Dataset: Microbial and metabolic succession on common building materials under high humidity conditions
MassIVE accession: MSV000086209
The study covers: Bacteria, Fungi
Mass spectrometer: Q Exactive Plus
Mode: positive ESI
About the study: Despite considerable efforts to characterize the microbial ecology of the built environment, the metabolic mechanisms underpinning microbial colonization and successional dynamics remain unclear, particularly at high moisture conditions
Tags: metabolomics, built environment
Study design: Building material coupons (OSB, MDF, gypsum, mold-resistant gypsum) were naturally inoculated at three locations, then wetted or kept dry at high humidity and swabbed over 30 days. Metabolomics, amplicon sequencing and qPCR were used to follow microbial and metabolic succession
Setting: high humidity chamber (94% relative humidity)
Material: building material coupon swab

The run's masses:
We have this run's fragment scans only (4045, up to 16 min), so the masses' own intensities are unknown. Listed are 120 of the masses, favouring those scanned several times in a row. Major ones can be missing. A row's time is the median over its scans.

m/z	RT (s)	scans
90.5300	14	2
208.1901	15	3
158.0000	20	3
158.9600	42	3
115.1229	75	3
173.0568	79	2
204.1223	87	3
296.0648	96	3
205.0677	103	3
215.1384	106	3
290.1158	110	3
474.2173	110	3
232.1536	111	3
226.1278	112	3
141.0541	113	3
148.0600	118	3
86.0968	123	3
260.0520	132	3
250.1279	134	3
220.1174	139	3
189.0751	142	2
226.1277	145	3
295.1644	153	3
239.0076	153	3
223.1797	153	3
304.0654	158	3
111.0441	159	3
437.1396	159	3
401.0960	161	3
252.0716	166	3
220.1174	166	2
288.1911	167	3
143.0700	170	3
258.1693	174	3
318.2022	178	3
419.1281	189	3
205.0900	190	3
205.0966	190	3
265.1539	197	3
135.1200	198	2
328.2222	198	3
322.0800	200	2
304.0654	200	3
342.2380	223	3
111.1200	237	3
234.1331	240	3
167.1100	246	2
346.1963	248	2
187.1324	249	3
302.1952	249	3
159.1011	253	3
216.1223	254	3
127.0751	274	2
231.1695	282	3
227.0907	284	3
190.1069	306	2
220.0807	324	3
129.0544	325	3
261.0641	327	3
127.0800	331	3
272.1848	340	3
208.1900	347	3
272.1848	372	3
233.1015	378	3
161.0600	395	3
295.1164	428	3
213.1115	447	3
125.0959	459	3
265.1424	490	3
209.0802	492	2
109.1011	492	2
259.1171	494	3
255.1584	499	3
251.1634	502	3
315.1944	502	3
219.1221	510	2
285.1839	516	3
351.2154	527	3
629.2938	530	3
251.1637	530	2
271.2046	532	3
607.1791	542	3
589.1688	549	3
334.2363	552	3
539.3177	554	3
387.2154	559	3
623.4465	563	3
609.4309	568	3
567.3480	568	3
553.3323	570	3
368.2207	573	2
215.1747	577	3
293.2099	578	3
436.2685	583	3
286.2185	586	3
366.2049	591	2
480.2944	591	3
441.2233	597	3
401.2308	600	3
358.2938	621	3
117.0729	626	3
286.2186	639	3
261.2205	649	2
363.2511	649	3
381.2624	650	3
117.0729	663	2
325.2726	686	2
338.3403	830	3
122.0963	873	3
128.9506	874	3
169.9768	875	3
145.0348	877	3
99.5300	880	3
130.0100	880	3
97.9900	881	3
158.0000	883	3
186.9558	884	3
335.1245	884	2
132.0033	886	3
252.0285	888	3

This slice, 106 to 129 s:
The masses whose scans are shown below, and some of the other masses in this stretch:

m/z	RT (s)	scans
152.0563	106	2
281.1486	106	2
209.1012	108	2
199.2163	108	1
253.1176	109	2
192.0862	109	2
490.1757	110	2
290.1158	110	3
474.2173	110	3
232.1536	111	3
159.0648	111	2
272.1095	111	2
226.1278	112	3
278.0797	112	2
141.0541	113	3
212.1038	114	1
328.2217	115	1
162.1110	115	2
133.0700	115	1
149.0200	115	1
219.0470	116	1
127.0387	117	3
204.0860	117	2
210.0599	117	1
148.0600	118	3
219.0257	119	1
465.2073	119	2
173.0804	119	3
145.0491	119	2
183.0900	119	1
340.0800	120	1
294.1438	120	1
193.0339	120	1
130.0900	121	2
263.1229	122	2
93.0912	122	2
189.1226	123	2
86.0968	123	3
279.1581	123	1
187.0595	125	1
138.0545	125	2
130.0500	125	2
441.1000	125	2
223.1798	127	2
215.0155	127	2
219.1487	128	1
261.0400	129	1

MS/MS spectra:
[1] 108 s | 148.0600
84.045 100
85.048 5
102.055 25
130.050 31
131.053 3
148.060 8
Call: glutamic acid, C5H9NO4, [M+H]+, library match (level 2). SMILES NC(CCC(=O)O)C(=O)O. Belongs to Organic acids and derivatives / Carboxylic acids and derivatives.
Assigned peaks:
- 148.060 = precursor
- 130.050 = C5H8NO3+ (loss of H2O)
- 102.055 = C4H8NO2+ (loss of CH2O2)
- 84.045 = C4H6NO+ (loss of CH2O2 + H2O)

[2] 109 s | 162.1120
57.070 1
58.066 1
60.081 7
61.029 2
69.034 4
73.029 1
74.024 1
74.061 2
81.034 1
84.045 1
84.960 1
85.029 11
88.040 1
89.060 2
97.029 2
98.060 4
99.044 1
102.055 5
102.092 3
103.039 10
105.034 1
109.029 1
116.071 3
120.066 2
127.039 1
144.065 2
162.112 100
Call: Ion formula C7H16NO3+; adduct and structure open.
Assigned peaks:
- 162.112 = precursor
- 120.066 = C4H10NO3+ (loss of C3H6)
- 116.071 = C5H10NO2+ (loss of C2H6O)
- 103.039 = C4H7O3+ (loss of C3H9N)
- 102.092 = C5H12NO+ (loss of C2H4O2)
- 102.055 = C4H8NO2+ (loss of C3H8O)
- 99.044 = C5H7O2+
- 98.060 = C5H8NO+
- 89.060 = C4H9O2+ (loss of C3H7NO)
- 88.040 = C3H6NO2+ (loss of C4H10O)
- 85.029 = C4H5O2+
- 84.045 = C4H6NO+
- 81.034 = C5H5O+
- 74.061 = C3H8NO+ (loss of C4H8O2)
- 74.024 = C2H4NO2+ (loss of C5H12O)
- 73.029 = C3H5O2+ (loss of C4H11NO)
- 69.034 = C4H5O+
- 61.029 = C2H5O2+
- 60.081 = C3H10N+
- 58.066 = C3H8N+
- 57.070 = C4H9+

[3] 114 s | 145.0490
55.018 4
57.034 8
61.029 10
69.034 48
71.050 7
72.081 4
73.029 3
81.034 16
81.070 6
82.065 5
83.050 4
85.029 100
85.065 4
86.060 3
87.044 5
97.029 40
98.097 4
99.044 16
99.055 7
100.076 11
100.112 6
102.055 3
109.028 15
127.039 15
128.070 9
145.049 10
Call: Ion formula C6H9O4+; adduct and structure open. Possibly formed in the source.
Assigned peaks:
- 145.049 = precursor
- 127.039 = C6H7O3+ (loss of H2O)
- 109.028 = C6H5O2+ (loss of 2 H2O)
- 99.044 = C5H7O2+ (loss of CH2O2)
- 97.029 = C5H5O2+ (loss of CH4O2)
- 87.044 = C4H7O2+ (loss of C2H2O2)
- 85.029 = C4H5O2+ (loss of C2H4O2)
- 81.034 = C5H5O+ (loss of CH2O2 + H2O)
- 71.050 = C4H7O+ (loss of C2H2O3)
- 69.034 = C4H5O+ (loss of C2H4O3)
- 61.029 = C2H5O2+ (loss of C4H4O2)
- 57.034 = C3H5O+ (loss of C3H4O3)
- 55.018 = C3H3O+ (loss of C3H6O3)

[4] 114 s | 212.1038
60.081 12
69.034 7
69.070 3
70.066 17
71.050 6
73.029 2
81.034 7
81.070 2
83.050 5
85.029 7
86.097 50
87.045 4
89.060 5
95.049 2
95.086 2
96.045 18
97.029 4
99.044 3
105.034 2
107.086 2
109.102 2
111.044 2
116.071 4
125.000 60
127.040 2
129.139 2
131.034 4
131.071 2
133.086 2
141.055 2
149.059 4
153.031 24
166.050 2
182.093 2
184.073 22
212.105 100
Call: Likely 2-[ethoxy(hydroxy)phosphoryl]oxyethyl-trimethylazanium, CCOP(=O)(O)OCC[N+](C)(C)C (C7H19NO4P, [M]+).
Structure candidates for C7H19NO4P [M]+, most likely first:
- 2-[ethoxy(hydroxy)phosphoryl]oxyethyl-trimethylazanium, CCOP(=O)(O)OCC[N+](C)(C)C, p=73%
- none of these, p=27%
Assigned peaks:
- 212.105 = precursor
- 184.073 = C5H15NO4P+ phosphocholine head group
- 153.031 = C4H10O4P+ (loss of C3H9N)
- 125.000 = C2H6O4P+ (loss of C5H13N)
- 96.045 = C5H6NO+
- 86.097 = C5H12N+
- 83.050 = C5H7O+
- 81.034 = C5H5O+
- 71.050 = C4H7O+
- 70.066 = C4H8N+
- 69.070 = C5H9+
- 69.034 = C4H5O+
- 60.081 = C3H10N+ protonated trimethylamine

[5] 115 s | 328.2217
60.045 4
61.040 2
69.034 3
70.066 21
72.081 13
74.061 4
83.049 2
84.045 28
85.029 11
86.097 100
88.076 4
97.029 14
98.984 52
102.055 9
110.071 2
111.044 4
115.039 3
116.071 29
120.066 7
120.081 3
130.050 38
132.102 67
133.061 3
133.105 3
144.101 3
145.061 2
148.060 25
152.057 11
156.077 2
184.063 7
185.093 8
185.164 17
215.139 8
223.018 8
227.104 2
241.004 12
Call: Likely formula C16H29N3O4 ([M+H]+, ion C16H30N3O4+).
Structure candidates for C16H29N3O4 [M+H]+, most likely first:
- Leu-Val-Pro, CC(C)CC(N)C(=O)NC(C(=O)N1CCCC1C(=O)O)C(C)C, p=21%
- Ile-Val-Pro, CCC(C)C(N)C(=O)NC(C(=O)N1CCCC1C(=O)O)C(C)C, p=8%
- Val-Ile-Pro, CCC(C)C(NC(=O)C(N)C(C)C)C(=O)N1CCCC1C(=O)O, p=7%
- Val-Leu-Pro, CC(C)CC(NC(=O)C(N)C(C)C)C(=O)N1CCCC1C(=O)O, p=6%
- none of these, p=58%
Assigned peaks:
- 215.139 = C10H19N2O3+
- 185.164 = C10H21N2O+
- 185.093 = C8H13N2O3+
- 148.060 = C5H10NO4+
- 132.102 = C6H14NO2+
- 130.050 = C5H8NO3+
- 120.066 = C4H10NO3+
- 116.071 = C5H10NO2+
- 102.055 = C4H8NO2+
- 97.029 = C5H5O2+
- 88.076 = C4H10NO+
- 86.097 = C5H12N+
- 85.029 = C4H5O2+
- 84.045 = C4H6NO+
- 72.081 = C4H10N+
- 70.066 = C4H8N+
- 60.045 = C2H6NO+

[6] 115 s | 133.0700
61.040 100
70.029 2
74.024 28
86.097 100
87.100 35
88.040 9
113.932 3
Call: Not annotated.

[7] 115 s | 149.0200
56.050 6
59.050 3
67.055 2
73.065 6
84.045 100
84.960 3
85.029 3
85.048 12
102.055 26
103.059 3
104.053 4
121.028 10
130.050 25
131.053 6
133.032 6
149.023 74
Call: No confident match or formula.

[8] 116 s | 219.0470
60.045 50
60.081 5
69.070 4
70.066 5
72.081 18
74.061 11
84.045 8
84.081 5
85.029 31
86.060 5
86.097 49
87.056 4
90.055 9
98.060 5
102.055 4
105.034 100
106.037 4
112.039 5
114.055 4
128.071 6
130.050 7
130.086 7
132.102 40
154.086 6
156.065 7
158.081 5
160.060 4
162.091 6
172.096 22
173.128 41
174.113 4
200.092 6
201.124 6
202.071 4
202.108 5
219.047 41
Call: Unassigned.

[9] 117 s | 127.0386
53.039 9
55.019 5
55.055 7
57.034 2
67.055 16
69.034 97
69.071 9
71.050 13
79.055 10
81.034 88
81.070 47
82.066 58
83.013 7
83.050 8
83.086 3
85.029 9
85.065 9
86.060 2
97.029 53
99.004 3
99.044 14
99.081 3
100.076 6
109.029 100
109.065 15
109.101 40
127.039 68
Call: Ion formula C6H7O3+; adduct and structure open. Possibly formed in the source.
Assigned peaks:
- 127.039 = precursor
- 109.029 = C6H5O2+ (loss of H2O)
- 99.044 = C5H7O2+ (loss of CO)
- 97.029 = C5H5O2+ (loss of CH2O)
- 85.029 = C4H5O2+ (loss of C2H2O)
- 83.050 = C5H7O+ (loss of CO2)
- 83.013 = C4H3O2+ (loss of C2H4O)
- 81.034 = C5H5O+ (loss of CH2O2)
- 71.050 = C4H7O+ (loss of C2O2)
- 69.034 = C4H5O+ (loss of C2H2O2)
- 55.055 = C4H7+ (loss of C2O3)
- 55.019 = C3H3O+ (loss of C3H4O2)
- 53.039 = C4H5+ (loss of C2H2O3)

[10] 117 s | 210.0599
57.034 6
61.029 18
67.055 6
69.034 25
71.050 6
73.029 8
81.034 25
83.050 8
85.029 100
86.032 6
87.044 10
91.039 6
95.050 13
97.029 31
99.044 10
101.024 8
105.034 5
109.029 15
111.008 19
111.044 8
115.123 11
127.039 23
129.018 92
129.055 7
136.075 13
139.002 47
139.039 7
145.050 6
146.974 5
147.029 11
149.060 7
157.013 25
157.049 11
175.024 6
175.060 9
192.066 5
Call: Likely formula C6H8O7 ([M+NH4]+, ion C6H12NO7+).
Structure candidates for C6H8O7 [M+NH4]+, most likely first:
- Citric acid, O=C(O)CC(O)(CC(=O)O)C(=O)O, p=49%
- 2-(dioxiran-3-ylmethyl)-2-hydroxybutanedioic acid, O=C(O)CC(O)(CC1OO1)C(=O)O, p=5%
- 4,5-dehydro-glucuronic acid, O=C(O)C1=C(O)C(O)C(O)C(O)O1, p=3%
- Glucaro-1,4-lactone, O=C1OC(C(O)C(=O)O)C(O)C1O, p=3%
- none of these, p=40%
Assigned peaks:
- 175.024 = C6H7O6+ (loss of H2O + NH3)
- 157.013 = C6H5O5+ (loss of 2 H2O + NH3)
- 147.029 = C5H7O5+ (loss of CH5NO2)
- 129.018 = C5H5O4+
- 111.008 = C5H3O3+
- 101.024 = C4H5O3+
- 99.044 = C5H7O2+
- 97.029 = C5H5O2+
- 91.039 = C3H7O3+
- 87.044 = C4H7O2+
- 85.029 = C4H5O2+
- 83.050 = C5H7O+
- 81.034 = C5H5O+
- 73.029 = C3H5O2+
- 71.050 = C4H7O+
- 69.034 = C4H5O+
- 67.055 = C5H7+
- 61.029 = C2H5O2+
- 57.034 = C3H5O+

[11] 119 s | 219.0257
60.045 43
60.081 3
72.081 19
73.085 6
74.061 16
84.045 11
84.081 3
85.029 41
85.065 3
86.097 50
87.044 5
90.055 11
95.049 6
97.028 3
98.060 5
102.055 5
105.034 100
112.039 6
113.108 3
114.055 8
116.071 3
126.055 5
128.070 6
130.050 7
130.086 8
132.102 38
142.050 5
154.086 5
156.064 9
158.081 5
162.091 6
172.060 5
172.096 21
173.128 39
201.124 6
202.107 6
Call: By mass alone: 95.049 C6H7O+, 85.029 C4H5O2+, 60.045 C2H6NO+.

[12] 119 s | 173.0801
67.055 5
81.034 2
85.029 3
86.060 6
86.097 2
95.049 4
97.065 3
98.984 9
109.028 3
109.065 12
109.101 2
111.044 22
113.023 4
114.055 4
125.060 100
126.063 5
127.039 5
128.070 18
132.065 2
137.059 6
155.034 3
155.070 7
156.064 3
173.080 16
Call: Likely formula C8H12O4 ([M+H]+, ion C8H13O4+).
Assigned peaks:
- 173.080 = precursor
- 155.070 = C8H11O3+ (loss of H2O)
- 137.059 = C8H9O2+ (loss of 2 H2O)
- 127.039 = C6H7O3+ (loss of C2H6O)
- 125.060 = C7H9O2+ (loss of CH4O2)
- 113.023 = C5H5O3+ (loss of C3H8O)
- 111.044 = C6H7O2+ (loss of C2H6O2)
- 109.065 = C7H9O+ (loss of CH2O2 + H2O)
- 95.049 = C6H7O+ (loss of C2H6O3)
- 67.055 = C5H7+

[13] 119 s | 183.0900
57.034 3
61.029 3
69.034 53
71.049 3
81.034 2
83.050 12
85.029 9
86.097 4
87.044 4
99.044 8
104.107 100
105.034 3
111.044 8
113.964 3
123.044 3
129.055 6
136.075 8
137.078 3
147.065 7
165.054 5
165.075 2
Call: By mass alone: 111.044 C6H7O2+, 104.107 C5H14NO+.

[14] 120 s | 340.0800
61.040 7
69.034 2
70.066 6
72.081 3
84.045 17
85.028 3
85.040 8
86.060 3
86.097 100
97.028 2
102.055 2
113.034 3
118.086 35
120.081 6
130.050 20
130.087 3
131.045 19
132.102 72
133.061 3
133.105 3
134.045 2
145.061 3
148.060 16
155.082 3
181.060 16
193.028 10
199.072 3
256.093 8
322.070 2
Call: Tentatively NC(CCC(=O)NC(CS(=O)O)C(=O)NCC(=O)O)C(=O)O or a related isomer (C10H17N3O8S, [M+H]+). A better scan would help confirm this.
Assigned peaks:
- 256.093 = C10H14N3O5+
- 193.028 = C5H9N2O4S+
- 181.060 = C8H9N2O3+
- 148.060 = C5H10NO4+
- 132.102 = C6H14NO2+
- 131.045 = C4H7N2O3+
- 130.050 = C5H8NO3+
- 120.081 = C8H10N+
- 118.086 = C5H12NO2+
- 86.097 = C5H12N+
- 85.040 = C3H5N2O+
- 84.045 = C4H6NO+
- 70.066 = C4H8N+

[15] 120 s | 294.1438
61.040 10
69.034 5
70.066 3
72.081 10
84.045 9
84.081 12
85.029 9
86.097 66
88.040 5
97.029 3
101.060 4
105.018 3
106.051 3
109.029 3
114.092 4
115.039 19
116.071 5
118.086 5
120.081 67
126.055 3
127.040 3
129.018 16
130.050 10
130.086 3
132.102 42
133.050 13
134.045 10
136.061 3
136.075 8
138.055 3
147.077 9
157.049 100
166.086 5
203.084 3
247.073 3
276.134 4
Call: Likely formula C14H19N3O4 ([M+H]+, ion C14H20N3O4+).
Assigned peaks:
- 276.134 = C14H18N3O3+ (loss of H2O)
- 166.086 = C9H12NO2+
- 157.049 = C7H9O4+
- 147.077 = C5H11N2O3+
- 136.075 = C8H10NO+
- 134.045 = C4H8NO4+
- 133.050 = C5H9O4+
- 132.102 = C6H14NO2+
- 130.050 = C5H8NO3+
- 129.018 = C5H5O4+
- 120.081 = C8H10N+
- 118.086 = C5H12NO2+
- 116.071 = C5H10NO2+
- 115.039 = C5H7O3+
- 88.040 = C3H6NO2+
- 86.097 = C5H12N+
- 85.029 = C4H5O2+
- 84.081 = C5H10N+
- 84.045 = C4H6NO+
- 72.081 = C4H10N+
- 69.034 = C4H5O+

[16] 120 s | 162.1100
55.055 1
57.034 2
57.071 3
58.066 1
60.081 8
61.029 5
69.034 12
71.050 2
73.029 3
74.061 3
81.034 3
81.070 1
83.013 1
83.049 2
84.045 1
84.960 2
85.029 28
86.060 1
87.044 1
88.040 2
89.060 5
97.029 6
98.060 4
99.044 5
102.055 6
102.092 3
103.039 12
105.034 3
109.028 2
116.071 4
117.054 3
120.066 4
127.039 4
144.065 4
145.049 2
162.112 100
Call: Ion formula C7H16NO3+; adduct and structure open.
Assigned peaks:
- 162.112 = precursor
- 120.066 = C4H10NO3+ (loss of C3H6)
- 117.054 = C5H9O3+ (loss of C2H7N)
- 116.071 = C5H10NO2+ (loss of C2H6O)
- 103.039 = C4H7O3+ (loss of C3H9N)
- 102.092 = C5H12NO+ (loss of C2H4O2)
- 102.055 = C4H8NO2+ (loss of C3H8O)
- 99.044 = C5H7O2+
- 98.060 = C5H8NO+
- 89.060 = C4H9O2+ (loss of C3H7NO)
- 88.040 = C3H6NO2+ (loss of C4H10O)
- 85.029 = C4H5O2+
- 84.045 = C4H6NO+
- 83.049 = C5H7O+
- 83.013 = C4H3O2+
- 81.034 = C5H5O+
- 74.061 = C3H8NO+ (loss of C4H8O2)
- 73.029 = C3H5O2+ (loss of C4H11NO)
- 71.050 = C4H7O+ (loss of C3H9NO2)
- 69.034 = C4H5O+
- 61.029 = C2H5O2+
- 60.081 = C3H10N+
- 58.066 = C3H8N+
- 57.071 = C4H9+
- 57.034 = C3H5O+
- 55.055 = C4H7+

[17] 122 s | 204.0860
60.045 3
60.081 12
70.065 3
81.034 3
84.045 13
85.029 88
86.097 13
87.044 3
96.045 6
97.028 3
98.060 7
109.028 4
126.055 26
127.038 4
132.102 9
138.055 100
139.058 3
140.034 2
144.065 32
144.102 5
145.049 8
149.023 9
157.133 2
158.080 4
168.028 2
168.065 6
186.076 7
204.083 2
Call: Tentatively N-acetylglucosamine, CC(=O)NC1C(O)OC(CO)C(O)C1O (C8H15NO6, [M+H-H2O]+). Class: Organooxygen compounds.
Structure candidates, most likely first:
- N-acetylglucosamine, CC(=O)NC1C(O)OC(CO)C(O)C1O as [M+H-H2O]+, p=56%
- N-Acetyl-glucopyranosylamine, CC(=O)NC1OC(CO)C(O)C(O)C1O as [M+H-H2O]+, p=9%
- CC1=NC2C(O1)OC(CO)C(O)C2O as [M+H]+, p=3%
- none of these, p=32%
Assigned peaks:
- 186.076 = C8H12NO4+ (loss of H2O)
- 168.065 = C8H10NO3+ (loss of 2 H2O)
- 145.049 = C6H9O4+ (loss of C2H5NO)
- 144.065 = C6H10NO3+ (loss of C2H4O2)
- 138.055 = C7H8NO2+
- 132.102 = C6H14NO2+ (loss of C2O3)
- 126.055 = C6H8NO2+ (loss of C2H6O3)
- 109.028 = C6H5O2+
- 98.060 = C5H8NO+
- 96.045 = C5H6NO+
- 86.097 = C5H12N+
- 85.029 = C4H5O2+
- 84.045 = C4H6NO+
- 60.081 = C3H10N+

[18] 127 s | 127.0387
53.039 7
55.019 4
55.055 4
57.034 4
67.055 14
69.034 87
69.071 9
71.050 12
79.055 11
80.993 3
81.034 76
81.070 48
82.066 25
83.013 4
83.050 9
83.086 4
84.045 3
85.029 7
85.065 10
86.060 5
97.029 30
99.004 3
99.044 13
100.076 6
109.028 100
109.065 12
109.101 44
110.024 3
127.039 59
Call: Ion formula C6H7O3+; adduct and structure open.
Assigned peaks:
- 127.039 = precursor
- 109.028 = C6H5O2+ (loss of H2O)
- 99.044 = C5H7O2+ (loss of CO)
- 97.029 = C5H5O2+ (loss of CH2O)
- 85.029 = C4H5O2+ (loss of C2H2O)
- 83.050 = C5H7O+ (loss of CO2)
- 83.013 = C4H3O2+ (loss of C2H4O)
- 81.034 = C5H5O+ (loss of CH2O2)
- 71.050 = C4H7O+ (loss of C2O2)
- 69.034 = C4H5O+ (loss of C2H2O2)
- 55.055 = C4H7+ (loss of C2O3)
- 55.019 = C3H3O+ (loss of C3H4O2)
- 53.039 = C4H5+ (loss of C2H2O3)

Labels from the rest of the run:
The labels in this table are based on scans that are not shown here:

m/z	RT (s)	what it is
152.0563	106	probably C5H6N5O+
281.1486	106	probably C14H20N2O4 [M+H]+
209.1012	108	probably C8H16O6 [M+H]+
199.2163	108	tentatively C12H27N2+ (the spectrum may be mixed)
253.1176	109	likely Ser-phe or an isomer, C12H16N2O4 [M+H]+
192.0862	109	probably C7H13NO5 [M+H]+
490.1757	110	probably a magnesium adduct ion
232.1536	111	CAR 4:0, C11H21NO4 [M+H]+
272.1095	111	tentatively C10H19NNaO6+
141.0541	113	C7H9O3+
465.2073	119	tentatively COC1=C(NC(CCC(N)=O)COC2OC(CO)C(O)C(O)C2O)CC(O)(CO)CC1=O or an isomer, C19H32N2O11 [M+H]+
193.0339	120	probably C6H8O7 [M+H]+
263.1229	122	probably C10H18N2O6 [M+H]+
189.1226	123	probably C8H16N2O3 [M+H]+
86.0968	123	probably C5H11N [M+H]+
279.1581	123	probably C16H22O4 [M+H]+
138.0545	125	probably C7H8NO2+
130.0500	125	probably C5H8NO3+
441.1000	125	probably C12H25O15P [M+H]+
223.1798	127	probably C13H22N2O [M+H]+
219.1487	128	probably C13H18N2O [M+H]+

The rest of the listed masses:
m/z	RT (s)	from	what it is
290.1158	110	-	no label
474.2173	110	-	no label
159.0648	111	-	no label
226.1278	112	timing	probably [M+NH4]+ of the molecule that gives 209.1012 (C8H16O6)
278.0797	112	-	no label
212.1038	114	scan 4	likely 2-[ethoxy(hydroxy)phosphoryl]oxyethyl-trimethylazanium, C7H19NO4P [M]+
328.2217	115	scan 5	probably C16H29N3O4 [M+H]+
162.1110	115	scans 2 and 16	C7H16NO3+
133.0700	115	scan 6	no label
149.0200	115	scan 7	no label
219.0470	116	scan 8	no label
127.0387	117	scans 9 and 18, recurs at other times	C6H7O3+ (perhaps background, or a peak's tail)
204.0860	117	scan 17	tentatively N-acetylglucosamine, C8H15NO6 [M+H-H2O]+
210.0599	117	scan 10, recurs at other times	probably C6H8O7 [M+NH4]+ (perhaps background, or a peak's tail)
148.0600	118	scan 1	putatively glutamic acid, C5H9NO4 [M+H]+
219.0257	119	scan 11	no label
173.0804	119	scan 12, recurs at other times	probably C8H12O4 [M+H]+ (perhaps background, or a peak's tail)
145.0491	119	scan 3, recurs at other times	C6H9O4+ (perhaps background, or a peak's tail)
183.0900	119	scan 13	no label
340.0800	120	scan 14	tentatively NC(CCC(=O)NC(CS(=O)O)C(=O)NCC(=O)O)C(=O)O or an isomer, C10H17N3O8S [M+H]+
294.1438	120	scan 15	probably C14H19N3O4 [M+H]+
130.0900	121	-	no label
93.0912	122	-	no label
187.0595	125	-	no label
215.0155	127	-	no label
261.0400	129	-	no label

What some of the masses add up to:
- At 108 s, 2 masses probably come from one molecule, C8H16O6: 209.1012 [M+H]+ and 226.1278 [M+NH4]+.